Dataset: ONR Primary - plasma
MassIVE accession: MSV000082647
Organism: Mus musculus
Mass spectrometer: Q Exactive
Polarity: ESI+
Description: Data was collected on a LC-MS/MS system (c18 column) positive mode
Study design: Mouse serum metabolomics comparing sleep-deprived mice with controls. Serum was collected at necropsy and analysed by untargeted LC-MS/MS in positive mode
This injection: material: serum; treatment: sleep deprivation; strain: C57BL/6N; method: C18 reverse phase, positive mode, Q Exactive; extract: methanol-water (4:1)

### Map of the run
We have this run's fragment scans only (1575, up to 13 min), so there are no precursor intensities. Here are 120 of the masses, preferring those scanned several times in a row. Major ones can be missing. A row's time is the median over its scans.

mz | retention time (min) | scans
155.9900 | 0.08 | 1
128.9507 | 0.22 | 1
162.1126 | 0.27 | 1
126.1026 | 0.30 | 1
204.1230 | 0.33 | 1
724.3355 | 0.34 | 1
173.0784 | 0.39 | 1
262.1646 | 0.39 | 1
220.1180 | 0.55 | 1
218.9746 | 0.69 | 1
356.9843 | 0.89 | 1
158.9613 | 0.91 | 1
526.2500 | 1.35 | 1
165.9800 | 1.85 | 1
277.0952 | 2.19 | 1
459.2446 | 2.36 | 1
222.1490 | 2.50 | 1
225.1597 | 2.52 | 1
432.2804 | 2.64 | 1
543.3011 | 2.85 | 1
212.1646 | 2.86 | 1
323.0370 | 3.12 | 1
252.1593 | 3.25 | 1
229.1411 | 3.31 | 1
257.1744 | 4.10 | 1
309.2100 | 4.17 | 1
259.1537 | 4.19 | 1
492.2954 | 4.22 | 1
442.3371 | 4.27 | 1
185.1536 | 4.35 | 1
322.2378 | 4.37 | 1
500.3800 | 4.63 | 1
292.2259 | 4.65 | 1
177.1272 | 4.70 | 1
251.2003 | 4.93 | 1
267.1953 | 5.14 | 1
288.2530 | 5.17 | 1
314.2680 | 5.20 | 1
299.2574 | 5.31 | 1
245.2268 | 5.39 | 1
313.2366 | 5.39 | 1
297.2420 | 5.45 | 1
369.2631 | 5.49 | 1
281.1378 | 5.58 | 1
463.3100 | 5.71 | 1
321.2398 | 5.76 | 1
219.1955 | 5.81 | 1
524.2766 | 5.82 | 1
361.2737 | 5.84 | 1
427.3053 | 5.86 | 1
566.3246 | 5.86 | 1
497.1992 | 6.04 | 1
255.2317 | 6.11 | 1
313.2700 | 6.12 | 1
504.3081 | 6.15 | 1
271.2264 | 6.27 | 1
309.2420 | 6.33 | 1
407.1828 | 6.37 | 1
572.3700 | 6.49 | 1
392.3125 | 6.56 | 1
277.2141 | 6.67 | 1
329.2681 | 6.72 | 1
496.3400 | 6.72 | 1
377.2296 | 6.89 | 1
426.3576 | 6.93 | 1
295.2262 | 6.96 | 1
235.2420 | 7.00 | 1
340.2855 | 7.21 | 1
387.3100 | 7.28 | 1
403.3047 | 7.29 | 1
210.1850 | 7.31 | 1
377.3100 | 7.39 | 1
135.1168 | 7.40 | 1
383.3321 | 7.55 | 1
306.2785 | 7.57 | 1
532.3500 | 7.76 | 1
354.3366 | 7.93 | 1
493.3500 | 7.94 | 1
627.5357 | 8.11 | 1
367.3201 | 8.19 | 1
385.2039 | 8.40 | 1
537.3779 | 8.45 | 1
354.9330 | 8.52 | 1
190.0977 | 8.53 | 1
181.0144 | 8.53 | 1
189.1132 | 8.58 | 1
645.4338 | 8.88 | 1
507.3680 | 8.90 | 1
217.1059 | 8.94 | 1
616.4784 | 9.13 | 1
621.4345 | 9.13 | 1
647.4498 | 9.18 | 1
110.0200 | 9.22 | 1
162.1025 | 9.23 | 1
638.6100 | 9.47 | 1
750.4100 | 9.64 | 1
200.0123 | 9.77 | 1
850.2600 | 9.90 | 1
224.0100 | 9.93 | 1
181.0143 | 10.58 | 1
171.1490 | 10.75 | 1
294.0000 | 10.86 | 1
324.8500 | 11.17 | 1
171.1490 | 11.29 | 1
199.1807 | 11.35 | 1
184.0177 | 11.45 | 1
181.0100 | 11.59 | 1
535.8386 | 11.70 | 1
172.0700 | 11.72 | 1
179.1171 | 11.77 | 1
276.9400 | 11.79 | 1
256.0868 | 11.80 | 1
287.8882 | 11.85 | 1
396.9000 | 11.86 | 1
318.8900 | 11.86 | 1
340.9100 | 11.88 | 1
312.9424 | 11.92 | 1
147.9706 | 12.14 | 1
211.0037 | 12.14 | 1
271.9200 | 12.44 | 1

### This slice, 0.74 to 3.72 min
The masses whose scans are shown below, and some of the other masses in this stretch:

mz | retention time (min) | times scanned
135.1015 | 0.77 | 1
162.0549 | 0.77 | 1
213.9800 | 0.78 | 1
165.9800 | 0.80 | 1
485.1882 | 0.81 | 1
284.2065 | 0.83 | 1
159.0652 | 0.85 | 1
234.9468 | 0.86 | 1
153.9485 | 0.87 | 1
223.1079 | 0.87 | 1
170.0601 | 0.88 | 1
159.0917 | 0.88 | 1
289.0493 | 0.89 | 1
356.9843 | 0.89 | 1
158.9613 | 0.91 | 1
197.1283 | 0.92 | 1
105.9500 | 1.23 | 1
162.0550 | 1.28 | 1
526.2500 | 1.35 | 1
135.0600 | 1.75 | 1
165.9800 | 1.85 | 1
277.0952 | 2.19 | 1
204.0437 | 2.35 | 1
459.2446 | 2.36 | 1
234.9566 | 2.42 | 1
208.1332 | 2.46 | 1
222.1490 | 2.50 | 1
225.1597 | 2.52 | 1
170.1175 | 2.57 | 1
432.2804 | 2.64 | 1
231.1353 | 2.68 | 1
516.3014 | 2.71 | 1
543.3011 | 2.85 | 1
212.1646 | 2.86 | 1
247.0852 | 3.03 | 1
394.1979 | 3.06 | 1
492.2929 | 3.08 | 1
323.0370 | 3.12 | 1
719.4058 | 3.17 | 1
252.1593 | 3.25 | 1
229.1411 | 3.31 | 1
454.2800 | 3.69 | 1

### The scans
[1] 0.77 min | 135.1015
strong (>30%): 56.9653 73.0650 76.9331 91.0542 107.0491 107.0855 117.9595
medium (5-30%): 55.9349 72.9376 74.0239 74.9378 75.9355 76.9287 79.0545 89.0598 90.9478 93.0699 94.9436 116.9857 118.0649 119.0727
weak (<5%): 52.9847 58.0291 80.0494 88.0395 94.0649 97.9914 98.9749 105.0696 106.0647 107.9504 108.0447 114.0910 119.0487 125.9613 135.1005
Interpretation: Likely 2-(2-Ethoxyethoxy)ethanol, CCOCCOCCO (C6H14O3, [M+H]+). Some main peaks are unassigned, so the spectrum may be mixed.

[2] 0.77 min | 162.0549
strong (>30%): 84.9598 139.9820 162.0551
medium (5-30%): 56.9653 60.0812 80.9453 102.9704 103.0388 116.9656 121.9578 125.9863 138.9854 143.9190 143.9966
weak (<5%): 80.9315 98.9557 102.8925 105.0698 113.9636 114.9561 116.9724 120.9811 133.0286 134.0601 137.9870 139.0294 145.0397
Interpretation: Likely magnesium adduct ion: MgC3H12N3OS+. Confidence 0.56.

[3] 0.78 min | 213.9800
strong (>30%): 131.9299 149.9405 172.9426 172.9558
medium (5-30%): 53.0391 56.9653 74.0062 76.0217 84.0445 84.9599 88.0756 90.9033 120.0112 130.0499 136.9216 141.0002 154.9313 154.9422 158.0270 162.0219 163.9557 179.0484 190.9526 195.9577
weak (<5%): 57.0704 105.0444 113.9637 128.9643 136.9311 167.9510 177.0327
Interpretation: Reads as inorganic or metal-containing ion. Confidence 0.80.

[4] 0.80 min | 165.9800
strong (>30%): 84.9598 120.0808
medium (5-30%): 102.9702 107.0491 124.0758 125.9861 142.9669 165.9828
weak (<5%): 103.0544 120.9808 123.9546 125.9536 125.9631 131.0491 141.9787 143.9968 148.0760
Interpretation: Reads as inorganic or metal-containing ion. Confidence 0.80.

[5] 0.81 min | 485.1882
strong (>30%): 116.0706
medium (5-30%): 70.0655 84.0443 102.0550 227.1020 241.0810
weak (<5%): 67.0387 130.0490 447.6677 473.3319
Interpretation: C20H29N4O10+; most likely C20H28N4O10 as [M+H]+. No structure assigned. Confidence 0.89.
Peaks: 70.0655: C4H8N+ | 84.0443: C4H6NO+ | 102.0550: C4H8NO2+ | 116.0706: C5H10NO2+ | 130.0490: C5H8NO3+ | 227.1020: C10H15N2O4+ | 241.0810: C10H13N2O5+
Structure candidates, most likely first: O=C(O)CCC(NC(=O)C1CCC(=O)N1)C(=O)NC(CCC(=O)O)C(=O)N1CCCC1C(=O)O as [M+H]+ (in silico) 0.13 | NC(CCC(=O)O)C(=O)NC(CCC(=O)O)C(=O)NC(CCC(=O)O)C(=O)N1CCCC1C(=O)O as [M+H-H2O]+ (in silico) 0.08 | none of these 0.79

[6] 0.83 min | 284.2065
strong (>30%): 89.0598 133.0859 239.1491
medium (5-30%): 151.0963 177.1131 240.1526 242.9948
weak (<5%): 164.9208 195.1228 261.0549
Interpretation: [M+NH4]+ of C12H26O6; best candidate, uncertain: 3,6,9,12,15-Pentaoxaheptadecan-1-ol, CCOCCOCCOCCOCCOCCO. Confidence 0.55.
Peaks: 89.0598: C4H9O2+ | 133.0859: C6H13O3+ | 151.0963: C6H15O4+ | 239.1491: C10H23O6+ (C2H7N lost)
Structure candidates for C12H26O6 [M+NH4]+, most likely first: 3,6,9,12,15-Pentaoxaheptadecan-1-ol, CCOCCOCCOCCOCCOCCO 0.55 | none of these 0.45

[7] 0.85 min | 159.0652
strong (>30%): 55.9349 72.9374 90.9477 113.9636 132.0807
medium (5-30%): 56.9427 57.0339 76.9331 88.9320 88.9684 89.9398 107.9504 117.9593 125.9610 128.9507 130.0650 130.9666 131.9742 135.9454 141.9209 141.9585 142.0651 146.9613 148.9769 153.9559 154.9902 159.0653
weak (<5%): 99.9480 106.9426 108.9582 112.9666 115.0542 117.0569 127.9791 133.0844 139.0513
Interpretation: Best ion formula, uncertain: C7H11O4+. This spectrum alone may not be enough to confirm it. Some main peaks are unassigned, so the spectrum may be mixed.

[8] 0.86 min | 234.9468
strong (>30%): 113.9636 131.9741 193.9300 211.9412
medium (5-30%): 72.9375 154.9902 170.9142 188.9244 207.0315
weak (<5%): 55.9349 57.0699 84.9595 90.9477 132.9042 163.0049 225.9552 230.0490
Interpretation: Reads as inorganic or metal-containing ion. Confidence 0.80.

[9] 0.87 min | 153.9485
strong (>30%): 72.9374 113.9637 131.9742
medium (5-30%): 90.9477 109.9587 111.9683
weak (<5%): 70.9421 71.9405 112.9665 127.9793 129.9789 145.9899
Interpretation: Reads as inorganic or metal-containing ion. Confidence 0.80.

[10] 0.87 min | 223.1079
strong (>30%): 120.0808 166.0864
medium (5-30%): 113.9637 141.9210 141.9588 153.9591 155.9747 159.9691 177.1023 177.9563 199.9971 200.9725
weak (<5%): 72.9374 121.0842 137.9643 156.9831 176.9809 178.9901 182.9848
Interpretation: [M+H]+ of C11H14N2O3; probably Glycyl-phenylalanine, NCC(=O)NC(Cc1ccccc1)C(=O)O or a near isomer. Confidence 0.86.
Peaks: 120.0808: C8H10N+ | 166.0864: C9H12NO2+ (C2H3NO lost) | 177.1023: C10H13N2O+ (CH2O2 lost)

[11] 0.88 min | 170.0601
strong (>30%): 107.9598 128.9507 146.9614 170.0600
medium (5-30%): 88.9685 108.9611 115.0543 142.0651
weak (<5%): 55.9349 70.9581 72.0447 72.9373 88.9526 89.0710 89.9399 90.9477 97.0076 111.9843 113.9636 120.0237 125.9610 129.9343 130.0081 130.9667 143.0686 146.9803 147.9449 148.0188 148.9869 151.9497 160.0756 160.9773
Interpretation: Best ion formula, uncertain: C11H8NO+. Some main peaks are unassigned, so the spectrum may be mixed.

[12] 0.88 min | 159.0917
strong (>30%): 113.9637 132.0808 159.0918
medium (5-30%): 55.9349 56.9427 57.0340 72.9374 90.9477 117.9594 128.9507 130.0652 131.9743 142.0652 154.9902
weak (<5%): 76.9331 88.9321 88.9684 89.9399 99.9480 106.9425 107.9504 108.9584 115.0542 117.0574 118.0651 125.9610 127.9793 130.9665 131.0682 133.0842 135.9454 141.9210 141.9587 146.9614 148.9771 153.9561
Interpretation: Ion formula C10H11N2+; adduct and structure open. A better scan would help confirm this.

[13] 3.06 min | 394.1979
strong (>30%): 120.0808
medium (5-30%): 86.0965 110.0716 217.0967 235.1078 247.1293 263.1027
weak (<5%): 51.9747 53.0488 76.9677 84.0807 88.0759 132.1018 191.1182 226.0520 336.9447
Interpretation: C19H28N3O6+; most likely C19H27N3O6 as [M+H]+. No structure assigned. Confidence 0.97.
Peaks: 86.0965: C5H12N+ | 110.0716: C5H8N3+ | 120.0808: C8H10N+ | 132.1018: C6H14NO2+ | 191.1182: C11H15N2O+ | 217.0967: C12H13N2O2+ | 235.1078: C12H15N2O3+ | 247.1293: C10H19N2O5+ | 263.1027: C13H15N2O4+
Structure candidates for C19H27N3O6 [M+H]+, most likely first: Phe-Asp-Ile, CCC(C)C(NC(=O)C(CC(=O)O)NC(=O)C(N)Cc1ccccc1)C(=O)O 0.19 | Phe-Asp-Leu, CC(C)CC(NC(=O)C(CC(=O)O)NC(=O)C(N)Cc1ccccc1)C(=O)O 0.13 | none of these 0.68

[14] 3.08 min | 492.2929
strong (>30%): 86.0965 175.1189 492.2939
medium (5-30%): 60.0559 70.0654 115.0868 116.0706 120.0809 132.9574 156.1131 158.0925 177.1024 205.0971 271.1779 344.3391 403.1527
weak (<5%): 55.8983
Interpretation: C23H38N7O5+; most likely C23H37N7O5 as [M+H]+. No structure assigned. Confidence 0.99.
Peaks: 70.0654: C4H8N+ | 86.0965: C5H12N+ | 115.0868: C5H11N2O+ | 116.0706: C5H10NO2+ | 120.0809: C8H10N+ | 156.1131: C7H14N3O+ | 158.0925: C6H12N3O2+ | 175.1189: C6H15N4O2+ | 177.1024: C10H13N2O+ | 205.0971: C11H13N2O2+ | 492.2939: precursor
Structure candidates for C23H37N7O5 [M+H]+, most likely first: CC(C)CC(NC(=O)C(Cc1ccccc1)NC(=O)CN)C(=O)NC(CCCN=C(N)N)C(=O)O 0.22 | none of these 0.78

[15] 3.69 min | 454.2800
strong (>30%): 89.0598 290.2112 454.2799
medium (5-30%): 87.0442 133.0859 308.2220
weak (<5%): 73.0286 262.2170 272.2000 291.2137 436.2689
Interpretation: Ion formula C24H40NO7+; adduct and structure open. Confidence 0.96.
Peaks: 73.0286: C3H5O2+ | 87.0442: C4H7O2+ | 262.2170: C17H28NO+ | 272.2000: C18H26NO+ | 290.2112: C18H28NO2+ | 308.2220: C18H30NO3+ | 436.2689: C24H38NO6+ (H2O lost) | 454.2799: precursor

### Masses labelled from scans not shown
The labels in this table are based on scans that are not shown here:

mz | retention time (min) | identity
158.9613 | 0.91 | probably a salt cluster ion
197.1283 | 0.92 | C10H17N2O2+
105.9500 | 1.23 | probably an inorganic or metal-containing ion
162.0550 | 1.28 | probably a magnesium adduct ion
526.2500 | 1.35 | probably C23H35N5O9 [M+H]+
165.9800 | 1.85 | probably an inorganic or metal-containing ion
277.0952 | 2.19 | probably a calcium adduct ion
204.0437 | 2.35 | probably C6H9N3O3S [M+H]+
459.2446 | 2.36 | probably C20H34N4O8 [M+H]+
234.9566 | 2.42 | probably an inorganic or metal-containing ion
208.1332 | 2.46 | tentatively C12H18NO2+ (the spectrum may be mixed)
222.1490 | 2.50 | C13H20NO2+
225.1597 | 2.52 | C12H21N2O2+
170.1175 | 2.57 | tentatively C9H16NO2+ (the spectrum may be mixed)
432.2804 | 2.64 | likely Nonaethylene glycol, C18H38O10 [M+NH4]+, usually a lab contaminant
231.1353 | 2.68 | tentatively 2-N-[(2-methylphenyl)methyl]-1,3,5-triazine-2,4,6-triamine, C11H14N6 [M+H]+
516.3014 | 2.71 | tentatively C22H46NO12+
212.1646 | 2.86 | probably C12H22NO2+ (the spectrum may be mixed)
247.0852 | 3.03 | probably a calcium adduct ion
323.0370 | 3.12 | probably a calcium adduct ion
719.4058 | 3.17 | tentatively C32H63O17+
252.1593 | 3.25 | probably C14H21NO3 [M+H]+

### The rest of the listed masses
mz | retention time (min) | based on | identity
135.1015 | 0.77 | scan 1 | likely 2-(2-Ethoxyethoxy)ethanol, C6H14O3 [M+H]+ (the spectrum may be mixed), usually a lab contaminant
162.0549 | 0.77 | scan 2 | probably a magnesium adduct ion
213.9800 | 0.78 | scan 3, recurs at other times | probably an inorganic or metal-containing ion (perhaps background, or a peak's tail)
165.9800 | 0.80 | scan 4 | probably an inorganic or metal-containing ion
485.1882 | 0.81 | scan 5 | probably C20H28N4O10 [M+H]+
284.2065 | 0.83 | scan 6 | tentatively 3,6,9,12,15-Pentaoxaheptadecan-1-ol, C12H26O6 [M+NH4]+, usually a lab contaminant
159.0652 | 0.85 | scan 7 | tentatively C7H11O4+ (the spectrum may be mixed)
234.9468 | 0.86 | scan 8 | probably an inorganic or metal-containing ion
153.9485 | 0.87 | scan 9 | probably an inorganic or metal-containing ion
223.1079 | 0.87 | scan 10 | likely Glycyl-phenylalanine or an isomer, C11H14N2O3 [M+H]+
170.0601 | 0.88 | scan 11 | tentatively C11H8NO+ (the spectrum may be mixed)
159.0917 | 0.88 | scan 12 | probably C10H11N2+
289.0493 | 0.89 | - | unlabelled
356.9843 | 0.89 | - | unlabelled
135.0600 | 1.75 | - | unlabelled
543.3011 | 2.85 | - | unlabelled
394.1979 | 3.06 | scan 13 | probably C19H27N3O6 [M+H]+
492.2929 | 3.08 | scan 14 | probably C23H37N7O5 [M+H]+
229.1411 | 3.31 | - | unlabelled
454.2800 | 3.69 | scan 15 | C24H40NO7+